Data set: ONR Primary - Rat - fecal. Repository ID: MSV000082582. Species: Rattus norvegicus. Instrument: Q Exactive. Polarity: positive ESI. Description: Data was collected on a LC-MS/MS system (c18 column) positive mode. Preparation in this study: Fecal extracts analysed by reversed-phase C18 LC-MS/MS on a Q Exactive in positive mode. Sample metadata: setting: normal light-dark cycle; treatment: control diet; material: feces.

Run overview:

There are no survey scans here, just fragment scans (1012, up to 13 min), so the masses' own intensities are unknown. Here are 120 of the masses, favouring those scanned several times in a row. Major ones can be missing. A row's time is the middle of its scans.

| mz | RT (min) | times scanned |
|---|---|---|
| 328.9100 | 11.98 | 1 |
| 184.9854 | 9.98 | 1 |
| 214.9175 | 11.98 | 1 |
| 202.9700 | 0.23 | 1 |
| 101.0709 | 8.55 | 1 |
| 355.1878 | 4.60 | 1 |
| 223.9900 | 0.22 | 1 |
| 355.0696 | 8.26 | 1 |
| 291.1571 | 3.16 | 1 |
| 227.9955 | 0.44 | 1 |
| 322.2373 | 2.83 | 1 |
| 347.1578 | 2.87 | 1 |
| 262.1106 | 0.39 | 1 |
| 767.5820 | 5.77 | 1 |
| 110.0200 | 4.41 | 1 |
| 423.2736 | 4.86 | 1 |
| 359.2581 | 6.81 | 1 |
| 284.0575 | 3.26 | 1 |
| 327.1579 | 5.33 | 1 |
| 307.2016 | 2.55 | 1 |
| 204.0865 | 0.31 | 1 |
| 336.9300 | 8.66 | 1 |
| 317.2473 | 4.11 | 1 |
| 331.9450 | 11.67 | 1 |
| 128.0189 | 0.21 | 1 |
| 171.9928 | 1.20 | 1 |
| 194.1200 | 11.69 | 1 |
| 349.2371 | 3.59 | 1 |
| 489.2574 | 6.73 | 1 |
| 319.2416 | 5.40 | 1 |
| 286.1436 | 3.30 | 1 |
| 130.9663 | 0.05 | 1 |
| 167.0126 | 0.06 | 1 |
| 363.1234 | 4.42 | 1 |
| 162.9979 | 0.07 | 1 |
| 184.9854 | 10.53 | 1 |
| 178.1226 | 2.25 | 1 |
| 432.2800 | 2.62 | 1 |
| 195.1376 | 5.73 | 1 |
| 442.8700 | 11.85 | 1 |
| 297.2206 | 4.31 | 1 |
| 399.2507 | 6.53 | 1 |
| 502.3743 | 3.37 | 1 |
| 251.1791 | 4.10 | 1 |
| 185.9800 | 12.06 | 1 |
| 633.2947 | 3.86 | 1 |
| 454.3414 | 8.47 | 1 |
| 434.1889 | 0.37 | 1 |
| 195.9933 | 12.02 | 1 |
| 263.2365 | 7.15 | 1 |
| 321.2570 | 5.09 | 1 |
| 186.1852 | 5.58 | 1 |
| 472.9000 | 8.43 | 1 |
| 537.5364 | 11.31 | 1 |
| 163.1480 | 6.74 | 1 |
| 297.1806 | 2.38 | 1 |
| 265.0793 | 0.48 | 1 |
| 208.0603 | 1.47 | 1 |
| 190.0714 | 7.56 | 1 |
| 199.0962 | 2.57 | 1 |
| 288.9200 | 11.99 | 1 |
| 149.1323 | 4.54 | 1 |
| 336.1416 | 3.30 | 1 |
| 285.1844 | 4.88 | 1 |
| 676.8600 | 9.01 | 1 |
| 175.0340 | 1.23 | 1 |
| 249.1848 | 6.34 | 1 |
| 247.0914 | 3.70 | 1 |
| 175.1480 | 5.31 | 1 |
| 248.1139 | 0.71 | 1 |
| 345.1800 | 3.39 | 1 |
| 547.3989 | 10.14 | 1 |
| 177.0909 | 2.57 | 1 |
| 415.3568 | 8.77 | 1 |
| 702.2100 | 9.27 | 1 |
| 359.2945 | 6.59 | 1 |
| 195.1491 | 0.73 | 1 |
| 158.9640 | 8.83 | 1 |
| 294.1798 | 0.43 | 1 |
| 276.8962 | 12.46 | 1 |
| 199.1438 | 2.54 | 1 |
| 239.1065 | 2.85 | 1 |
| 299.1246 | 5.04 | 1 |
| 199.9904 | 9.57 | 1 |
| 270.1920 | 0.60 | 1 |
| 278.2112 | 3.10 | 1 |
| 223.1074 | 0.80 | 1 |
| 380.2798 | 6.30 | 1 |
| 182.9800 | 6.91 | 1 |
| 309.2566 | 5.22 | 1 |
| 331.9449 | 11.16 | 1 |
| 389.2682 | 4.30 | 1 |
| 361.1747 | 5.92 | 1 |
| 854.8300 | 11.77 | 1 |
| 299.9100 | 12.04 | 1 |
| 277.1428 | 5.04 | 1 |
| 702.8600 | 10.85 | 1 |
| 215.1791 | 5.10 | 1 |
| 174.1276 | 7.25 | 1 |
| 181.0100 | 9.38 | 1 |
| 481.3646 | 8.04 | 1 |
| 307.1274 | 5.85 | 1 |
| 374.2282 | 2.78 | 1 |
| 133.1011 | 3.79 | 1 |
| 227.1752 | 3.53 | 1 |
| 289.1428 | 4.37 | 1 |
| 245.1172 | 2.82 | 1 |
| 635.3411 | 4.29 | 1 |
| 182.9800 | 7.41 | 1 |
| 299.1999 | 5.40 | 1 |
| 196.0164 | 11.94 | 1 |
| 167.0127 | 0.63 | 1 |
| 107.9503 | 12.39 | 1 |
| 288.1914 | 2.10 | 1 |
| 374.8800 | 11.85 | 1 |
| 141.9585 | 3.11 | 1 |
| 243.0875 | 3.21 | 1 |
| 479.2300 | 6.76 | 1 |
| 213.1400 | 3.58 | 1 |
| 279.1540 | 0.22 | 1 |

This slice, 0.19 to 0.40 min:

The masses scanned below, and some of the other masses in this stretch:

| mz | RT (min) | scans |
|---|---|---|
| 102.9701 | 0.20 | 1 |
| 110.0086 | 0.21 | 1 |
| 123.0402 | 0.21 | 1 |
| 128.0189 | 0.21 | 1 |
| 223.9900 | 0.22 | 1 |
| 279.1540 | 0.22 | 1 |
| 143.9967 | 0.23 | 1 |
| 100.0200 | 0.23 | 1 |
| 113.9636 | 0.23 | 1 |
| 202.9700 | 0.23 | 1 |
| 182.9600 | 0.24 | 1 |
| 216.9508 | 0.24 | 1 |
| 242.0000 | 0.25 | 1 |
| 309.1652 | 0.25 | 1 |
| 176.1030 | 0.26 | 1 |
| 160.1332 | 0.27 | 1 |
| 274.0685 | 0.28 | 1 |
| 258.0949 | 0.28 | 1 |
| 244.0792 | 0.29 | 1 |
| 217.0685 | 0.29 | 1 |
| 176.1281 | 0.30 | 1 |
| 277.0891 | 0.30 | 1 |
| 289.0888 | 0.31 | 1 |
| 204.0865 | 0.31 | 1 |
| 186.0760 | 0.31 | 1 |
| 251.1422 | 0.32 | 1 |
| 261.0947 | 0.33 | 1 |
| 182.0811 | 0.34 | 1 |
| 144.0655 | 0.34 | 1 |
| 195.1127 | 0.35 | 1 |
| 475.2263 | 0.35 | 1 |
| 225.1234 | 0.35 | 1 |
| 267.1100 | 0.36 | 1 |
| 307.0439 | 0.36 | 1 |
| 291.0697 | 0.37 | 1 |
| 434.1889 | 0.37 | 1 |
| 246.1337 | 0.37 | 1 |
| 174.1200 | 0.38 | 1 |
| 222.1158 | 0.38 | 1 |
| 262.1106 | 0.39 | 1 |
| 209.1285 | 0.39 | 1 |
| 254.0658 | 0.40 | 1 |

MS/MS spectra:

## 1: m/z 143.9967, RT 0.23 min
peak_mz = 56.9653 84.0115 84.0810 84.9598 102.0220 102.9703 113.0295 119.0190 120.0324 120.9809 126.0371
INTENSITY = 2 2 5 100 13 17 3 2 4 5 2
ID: Likely inorganic or metal-containing ion. (p = 0.80)

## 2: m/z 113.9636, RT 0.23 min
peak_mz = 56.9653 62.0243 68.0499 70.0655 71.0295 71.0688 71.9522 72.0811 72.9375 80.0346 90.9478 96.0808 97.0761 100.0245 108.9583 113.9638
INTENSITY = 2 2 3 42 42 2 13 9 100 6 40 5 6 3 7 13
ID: Likely iron adduct ion: FeC2H4NO+. (p = 0.97)

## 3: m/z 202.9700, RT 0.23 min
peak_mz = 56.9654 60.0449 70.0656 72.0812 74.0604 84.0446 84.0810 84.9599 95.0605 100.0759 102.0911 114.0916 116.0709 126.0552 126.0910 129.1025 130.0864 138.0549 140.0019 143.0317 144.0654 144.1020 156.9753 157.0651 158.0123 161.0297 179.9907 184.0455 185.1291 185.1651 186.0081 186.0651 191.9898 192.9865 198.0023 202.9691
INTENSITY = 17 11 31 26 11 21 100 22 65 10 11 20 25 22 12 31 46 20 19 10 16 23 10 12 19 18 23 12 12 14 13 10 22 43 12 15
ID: Unknown.

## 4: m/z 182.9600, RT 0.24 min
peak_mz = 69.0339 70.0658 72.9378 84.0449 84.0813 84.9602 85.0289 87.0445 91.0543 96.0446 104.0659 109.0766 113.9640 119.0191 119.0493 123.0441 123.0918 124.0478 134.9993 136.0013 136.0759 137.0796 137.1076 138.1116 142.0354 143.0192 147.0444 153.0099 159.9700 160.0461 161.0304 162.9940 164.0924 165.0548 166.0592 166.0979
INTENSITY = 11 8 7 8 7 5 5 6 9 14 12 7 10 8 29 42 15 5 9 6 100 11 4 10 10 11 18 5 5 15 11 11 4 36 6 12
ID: Not annotated.

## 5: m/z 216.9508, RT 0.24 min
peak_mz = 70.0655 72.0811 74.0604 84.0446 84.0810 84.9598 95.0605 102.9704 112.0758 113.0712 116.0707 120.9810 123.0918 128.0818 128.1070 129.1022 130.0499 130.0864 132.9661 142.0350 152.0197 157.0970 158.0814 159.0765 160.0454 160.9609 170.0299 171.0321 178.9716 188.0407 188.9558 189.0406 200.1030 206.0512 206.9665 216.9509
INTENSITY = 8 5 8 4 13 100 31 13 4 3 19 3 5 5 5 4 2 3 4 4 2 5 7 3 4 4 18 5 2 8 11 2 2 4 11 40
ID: Likely inorganic or metal-containing ion. This scan alone may not settle the call. (p = 0.78)

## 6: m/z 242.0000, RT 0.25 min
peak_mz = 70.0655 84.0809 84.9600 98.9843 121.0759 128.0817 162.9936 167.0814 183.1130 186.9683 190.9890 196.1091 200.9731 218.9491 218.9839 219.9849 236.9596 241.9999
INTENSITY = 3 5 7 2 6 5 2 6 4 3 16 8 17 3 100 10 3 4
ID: Likely inorganic or metal-containing ion. (p = 0.80)

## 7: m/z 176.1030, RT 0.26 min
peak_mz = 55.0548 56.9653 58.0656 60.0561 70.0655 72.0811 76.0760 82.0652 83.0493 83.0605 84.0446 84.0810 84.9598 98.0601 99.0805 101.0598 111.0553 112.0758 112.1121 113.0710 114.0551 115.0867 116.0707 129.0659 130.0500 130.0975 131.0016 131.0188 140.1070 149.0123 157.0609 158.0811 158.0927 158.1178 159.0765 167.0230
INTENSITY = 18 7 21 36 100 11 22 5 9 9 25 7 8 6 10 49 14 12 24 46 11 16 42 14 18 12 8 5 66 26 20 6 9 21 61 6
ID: Tentatively Citrulline, NC(=O)NCCCC(N)C(=O)O or a related isomer (C6H13N3O3, [M+H]+). (p = 0.51).
Ranked candidates for C6H13N3O3 [M+H]+: Citrulline, NC(=O)NCCCC(N)C(=O)O, p=0.34 | 5-Guanidino-2-hydroxypentanoic acid, N=C(N)NCCCC(O)C(=O)O, p=0.03 | not listed, p=0.63
Fragment ions: 55.0548 C4H7+ | 58.0656 C3H8N+ | 70.0655 C4H8N+ | 72.0811 C4H10N+ | 76.0760 C3H10NO+ | 82.0652 C5H8N+ loss of CH6N2O3 | 83.0493 C5H7O+ loss of CH7N3O2 | 83.0605 C4H7N2+ loss of C2H7NO3 | 84.0446 C4H6NO+ loss of C2H8N2O2 | 84.0810 C5H10N+ loss of CH4N2O3 | 98.0601 C5H8NO+ loss of CH6N2O2 | 101.0598 C5H9O2+ loss of CH5N3O | 111.0553 C5H7N2O+ | 113.0710 C5H9N2O+ loss of CH5NO2 | 114.0551 C5H8NO2+ loss of CH6N2O | 115.0867 C5H11N2O+ loss of CH3NO2 | 116.0707 C5H10NO2+ loss of CH4N2O | 129.0659 C5H9N2O2+ loss of CH5NO | 130.0500 C5H8NO3+ loss of CH6N2 | 130.0975 C5H12N3O+ loss of CH2O2 | 158.0927 C6H12N3O2+ loss of H2O | 159.0765 C6H11N2O3+ loss of NH3

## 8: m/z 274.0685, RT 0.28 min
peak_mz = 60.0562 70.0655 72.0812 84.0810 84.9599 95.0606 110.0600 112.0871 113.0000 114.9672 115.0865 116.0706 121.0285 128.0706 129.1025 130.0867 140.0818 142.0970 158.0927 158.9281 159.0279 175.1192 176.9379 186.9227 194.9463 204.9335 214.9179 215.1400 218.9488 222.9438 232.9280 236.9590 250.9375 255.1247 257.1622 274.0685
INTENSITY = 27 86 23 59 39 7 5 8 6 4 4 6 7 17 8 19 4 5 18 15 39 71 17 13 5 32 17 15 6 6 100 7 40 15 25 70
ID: Low-mass fragments fit 130.0867 C6H12NO2+, 129.1025 C6H13N2O+, 128.0706 C6H10NO2+, 116.0706 C5H10NO2+, 112.0871 C5H10N3+, 95.0606 C5H7N2+, 84.0810 C5H10N+, 72.0812 C4H10N+, 70.0655 C4H8N+. Often a marker: 84.0810 (lysine or pipecolate immonium), 70.0655 (proline immonium); isomers are possible.

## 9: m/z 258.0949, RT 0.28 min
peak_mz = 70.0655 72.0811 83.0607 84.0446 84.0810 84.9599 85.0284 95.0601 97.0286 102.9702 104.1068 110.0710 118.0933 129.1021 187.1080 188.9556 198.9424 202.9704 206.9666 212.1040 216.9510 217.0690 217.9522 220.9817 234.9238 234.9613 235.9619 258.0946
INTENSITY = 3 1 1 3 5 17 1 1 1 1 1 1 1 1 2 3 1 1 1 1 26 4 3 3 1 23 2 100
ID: Low-mass fragments fit 84.0810 C5H10N+, 84.0446 C4H6NO+, 70.0655 C4H8N+. Often a marker: 84.0810 (lysine or pipecolate immonium); isomers are possible.

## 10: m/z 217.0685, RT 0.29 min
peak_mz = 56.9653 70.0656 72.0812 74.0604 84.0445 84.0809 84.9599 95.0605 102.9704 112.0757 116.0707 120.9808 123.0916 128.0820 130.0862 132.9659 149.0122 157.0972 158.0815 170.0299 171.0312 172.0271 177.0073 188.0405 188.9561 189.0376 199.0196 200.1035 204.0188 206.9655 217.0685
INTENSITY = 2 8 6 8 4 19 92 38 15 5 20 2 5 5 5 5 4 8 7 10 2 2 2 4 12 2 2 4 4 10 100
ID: Low-mass fragments fit 112.0757 C6H10NO+, 95.0605 C5H7N2+, 74.0604 C3H8NO+, 70.0656 C4H8N+.

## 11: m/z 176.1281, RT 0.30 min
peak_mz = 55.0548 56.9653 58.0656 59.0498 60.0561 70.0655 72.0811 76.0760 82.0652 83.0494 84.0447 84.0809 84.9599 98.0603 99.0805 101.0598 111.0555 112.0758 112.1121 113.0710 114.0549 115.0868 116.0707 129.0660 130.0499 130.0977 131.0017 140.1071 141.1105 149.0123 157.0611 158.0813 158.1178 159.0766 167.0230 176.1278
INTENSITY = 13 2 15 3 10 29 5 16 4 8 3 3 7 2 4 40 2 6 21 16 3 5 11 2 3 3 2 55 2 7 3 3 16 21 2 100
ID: [M+H]+ of C8H17NO3; best candidate, uncertain: 5-(2-hydroxypropylamino)pentanoic acid, CC(O)CNCCCCC(=O)O. (p = 0.61).
Ranked candidates for C8H17NO3 [M+H]+: 5-(2-hydroxypropylamino)pentanoic acid, CC(O)CNCCCCC(=O)O, p=0.61 | 5-(3-hydroxypropylamino)pentanoic acid, O=C(O)CCCCNCCCO, p=0.09 | not listed, p=0.30
Fragment ions: 55.0548 C4H7+ | 58.0656 C3H8N+ | 59.0498 C3H7O+ | 70.0655 C4H8N+ | 72.0811 C4H10N+ | 76.0760 C3H10NO+ | 82.0652 C5H8N+ | 83.0494 C5H7O+ | 84.0447 C4H6NO+ | 84.0809 C5H10N+ loss of C3H8O3 | 99.0805 C6H11O+ loss of C2H7NO2 | 101.0598 C5H9O2+ loss of C3H9NO | 112.0758 C6H10NO+ | 112.1121 C7H14N+ loss of CH2O2 + H2O | 114.0549 C5H8NO2+ | 116.0707 C5H10NO2+ loss of C3H8O | 140.1071 C8H14NO+ loss of 2 H2O | 158.1178 C8H16NO2+ loss of H2O | 176.1278 C8H18NO3+ (precursor)

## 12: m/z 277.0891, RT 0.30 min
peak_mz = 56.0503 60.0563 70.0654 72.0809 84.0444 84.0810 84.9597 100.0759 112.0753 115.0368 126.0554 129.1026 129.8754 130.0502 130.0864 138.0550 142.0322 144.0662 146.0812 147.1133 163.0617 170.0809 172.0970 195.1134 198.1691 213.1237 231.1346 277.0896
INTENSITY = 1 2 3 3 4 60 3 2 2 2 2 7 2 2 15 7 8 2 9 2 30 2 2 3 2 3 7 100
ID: Low-mass fragments fit 146.0812 C6H12NO3+, 138.0550 C7H8NO2+, 130.0864 C6H12NO2+, 129.1026 C6H13N2O+, 84.0810 C5H10N+, 84.0444 C4H6NO+. Often a marker: 84.0810 (lysine or pipecolate immonium); isomers are possible.

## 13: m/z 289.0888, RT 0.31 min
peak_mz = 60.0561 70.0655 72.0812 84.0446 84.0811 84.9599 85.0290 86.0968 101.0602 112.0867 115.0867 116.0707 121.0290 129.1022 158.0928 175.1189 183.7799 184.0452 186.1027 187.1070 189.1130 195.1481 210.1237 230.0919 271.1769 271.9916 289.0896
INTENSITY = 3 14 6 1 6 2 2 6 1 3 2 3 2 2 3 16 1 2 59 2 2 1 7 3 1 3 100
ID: Low-mass fragments fit 112.0867 C5H10N3+, 86.0968 C5H12N+, 84.0811 C5H10N+, 72.0812 C4H10N+, 70.0655 C4H8N+. Often a marker: 70.0655 (proline immonium); isomers are possible.

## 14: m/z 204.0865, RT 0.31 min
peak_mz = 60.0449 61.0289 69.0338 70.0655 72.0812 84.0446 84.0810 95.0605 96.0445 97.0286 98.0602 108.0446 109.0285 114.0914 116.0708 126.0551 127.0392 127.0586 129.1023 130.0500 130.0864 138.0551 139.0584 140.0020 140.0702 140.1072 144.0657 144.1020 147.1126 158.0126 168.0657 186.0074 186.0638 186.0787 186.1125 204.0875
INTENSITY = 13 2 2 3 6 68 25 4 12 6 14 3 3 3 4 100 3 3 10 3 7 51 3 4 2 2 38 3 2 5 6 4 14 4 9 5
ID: Likely N-acetylglucosamine, CC(=O)NC1C(O)OC(CO)C(O)C1O or a close isomer (C8H15NO6, [M+H-H2O]+). (p = 0.75). Class: Organooxygen compounds.
Ranked candidates for C8H15NO6 [M+H-H2O]+: N-acetylglucosamine, CC(=O)NC1C(O)OC(CO)C(O)C1O, p=0.44 | N-Acetyl-D-Mannosamine, CC(=O)NC(C=O)C(O)C(O)C(O)CO, p=0.05 | not listed, p=0.51
Fragment ions: 60.0449 C2H6NO+ | 72.0812 C4H10N+ | 84.0446 C4H6NO+ | 84.0810 C5H10N+ | 96.0445 C5H6NO+ | 97.0286 C5H5O2+ | 98.0602 C5H8NO+ | 116.0708 C5H10NO2+ loss of C3H4O3 | 126.0551 C6H8NO2+ loss of C2H6O3 | 130.0864 C6H12NO2+ loss of C2H2O3 | 138.0551 C7H8NO2+ | 144.0657 C6H10NO3+ loss of C2H4O2 | 168.0657 C8H10NO3+ loss of 2 H2O | 204.0875 C8H14NO5+ (precursor)

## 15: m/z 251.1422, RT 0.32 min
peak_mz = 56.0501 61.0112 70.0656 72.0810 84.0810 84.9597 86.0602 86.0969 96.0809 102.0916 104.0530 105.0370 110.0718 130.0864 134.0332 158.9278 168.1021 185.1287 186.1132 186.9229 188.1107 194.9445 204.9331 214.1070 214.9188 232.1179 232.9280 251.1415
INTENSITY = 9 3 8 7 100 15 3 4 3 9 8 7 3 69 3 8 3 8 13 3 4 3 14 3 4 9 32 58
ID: Low-mass fragments fit 130.0864 C6H12NO2+, 102.0916 C5H12NO+, 84.0810 C5H10N+, 72.0810 C4H10N+, 70.0656 C4H8N+, 56.0501 C3H6N+. Often a marker: 84.0810 (lysine or pipecolate immonium); isomers are possible.

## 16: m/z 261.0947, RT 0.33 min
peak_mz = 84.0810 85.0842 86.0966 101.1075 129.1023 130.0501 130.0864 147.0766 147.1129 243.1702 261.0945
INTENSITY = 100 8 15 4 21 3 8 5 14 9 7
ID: Low-mass fragments fit 130.0864 C6H12NO2+, 129.1023 C6H13N2O+, 86.0966 C5H12N+, 84.0810 C5H10N+. Often a marker: 86.0966 (leucine or isoleucine immonium), 84.0810 (lysine or pipecolate immonium); isomers are possible.

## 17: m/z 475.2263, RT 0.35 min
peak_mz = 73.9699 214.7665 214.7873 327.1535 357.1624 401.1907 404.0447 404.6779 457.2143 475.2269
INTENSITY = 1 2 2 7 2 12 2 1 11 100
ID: Formula candidates: C25H35N2O5S+, score 0.66. If right, neutral C25H34N2O5S, [M+H]+. Under C25H35N2O5S+: fragment formulas: 457.2143 C25H33N2O4S+, 401.1907 C22H29N2O3S+, 357.1624 C20H25N2O2S+, 327.1535 C19H23N2OS+, 73.9699 CNOS+.

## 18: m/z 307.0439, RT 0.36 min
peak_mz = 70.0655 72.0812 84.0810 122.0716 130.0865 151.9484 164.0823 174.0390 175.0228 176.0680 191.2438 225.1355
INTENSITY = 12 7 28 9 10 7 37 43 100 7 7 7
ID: Low-mass fragments fit 130.0865 C6H12NO2+, 84.0810 C5H10N+, 72.0812 C4H10N+, 70.0655 C4H8N+. Often a marker: 84.0810 (lysine or pipecolate immonium); isomers are possible. Formula candidates: C8H12N4O7P+, score 0.32.

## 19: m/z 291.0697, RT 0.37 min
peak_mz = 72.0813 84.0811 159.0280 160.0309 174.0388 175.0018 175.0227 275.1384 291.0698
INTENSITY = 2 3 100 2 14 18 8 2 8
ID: [M+Na]+ of C10H12N4O5, probably Inosine, O=c1nc[nH]c2c1ncn2C1OC(CO)C(O)C1O. (p = 0.81). Class: Purine nucleosides.
Ranked candidates for C10H12N4O5 [M+Na]+: Inosine, O=c1nc[nH]c2c1ncn2C1OC(CO)C(O)C1O, p=0.81 | not listed, p=0.19
Fragment ions: 159.0280 C5H4N4NaO+ | 175.0227 C5H4N4NaO2+ | 291.0698 C10H12N4NaO5+ (precursor)

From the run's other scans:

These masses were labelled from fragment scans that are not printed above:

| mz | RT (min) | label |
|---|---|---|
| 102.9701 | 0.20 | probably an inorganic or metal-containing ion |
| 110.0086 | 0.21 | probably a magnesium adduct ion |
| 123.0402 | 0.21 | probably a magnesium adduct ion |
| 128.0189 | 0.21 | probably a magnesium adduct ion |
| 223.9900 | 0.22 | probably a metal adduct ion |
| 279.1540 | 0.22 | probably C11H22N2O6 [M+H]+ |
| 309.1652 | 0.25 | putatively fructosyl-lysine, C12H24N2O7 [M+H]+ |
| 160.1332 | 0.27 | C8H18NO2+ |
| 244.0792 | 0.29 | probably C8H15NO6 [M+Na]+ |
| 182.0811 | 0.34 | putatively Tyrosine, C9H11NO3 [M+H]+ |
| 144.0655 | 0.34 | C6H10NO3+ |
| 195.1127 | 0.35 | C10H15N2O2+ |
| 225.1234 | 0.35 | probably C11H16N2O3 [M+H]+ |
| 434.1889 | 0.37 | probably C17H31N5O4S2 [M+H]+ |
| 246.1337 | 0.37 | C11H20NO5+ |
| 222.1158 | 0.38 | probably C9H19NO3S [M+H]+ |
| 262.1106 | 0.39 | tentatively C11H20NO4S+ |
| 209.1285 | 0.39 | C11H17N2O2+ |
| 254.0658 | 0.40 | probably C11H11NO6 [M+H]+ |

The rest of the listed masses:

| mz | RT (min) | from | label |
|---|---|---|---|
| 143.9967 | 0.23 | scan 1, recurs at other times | probably an inorganic or metal-containing ion (perhaps background, or a peak's tail) |
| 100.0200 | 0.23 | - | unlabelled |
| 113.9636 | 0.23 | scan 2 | probably an iron adduct ion |
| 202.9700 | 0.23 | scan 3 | unlabelled |
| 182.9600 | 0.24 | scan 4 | unlabelled |
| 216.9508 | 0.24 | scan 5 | probably an inorganic or metal-containing ion |
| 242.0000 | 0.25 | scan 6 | probably an inorganic or metal-containing ion |
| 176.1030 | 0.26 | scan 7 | tentatively Citrulline or an isomer, C6H13N3O3 [M+H]+ |
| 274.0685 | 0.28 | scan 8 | unlabelled |
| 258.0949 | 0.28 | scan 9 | unlabelled |
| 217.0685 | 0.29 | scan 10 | unlabelled |
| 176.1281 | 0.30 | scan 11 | tentatively 5-(2-hydroxypropylamino)pentanoic acid, C8H17NO3 [M+H]+ |
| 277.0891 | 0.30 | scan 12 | unlabelled |
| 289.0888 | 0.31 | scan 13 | unlabelled |
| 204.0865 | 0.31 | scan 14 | likely N-acetylglucosamine or an isomer, C8H15NO6 [M+H-H2O]+ |
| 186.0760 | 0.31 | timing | probably [M+H-2H2O]+ of the molecule that gives 204.0865 (likely N-acetylglucosamine or an isomer) |
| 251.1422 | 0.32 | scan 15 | unlabelled |
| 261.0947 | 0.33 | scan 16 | unlabelled |
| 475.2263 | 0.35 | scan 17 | unlabelled |
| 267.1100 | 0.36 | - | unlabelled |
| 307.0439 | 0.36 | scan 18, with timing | probably [M+K]+ of the molecule that gives 291.0697 (likely Inosine) |
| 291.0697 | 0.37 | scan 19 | likely Inosine, C10H12N4O5 [M+Na]+ |
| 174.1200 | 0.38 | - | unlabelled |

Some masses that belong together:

- At 0.31 min, 2 masses probably come from one molecule, likely N-acetylglucosamine or an isomer (C8H15NO6): 204.0865 [M+H-H2O]+ and 186.0760 [M+H-2H2O]+.
- At 0.37 min, 2 masses probably come from one molecule, likely Inosine (C10H12N4O5): 291.0697 [M+Na]+ and 307.0439 [M+K]+.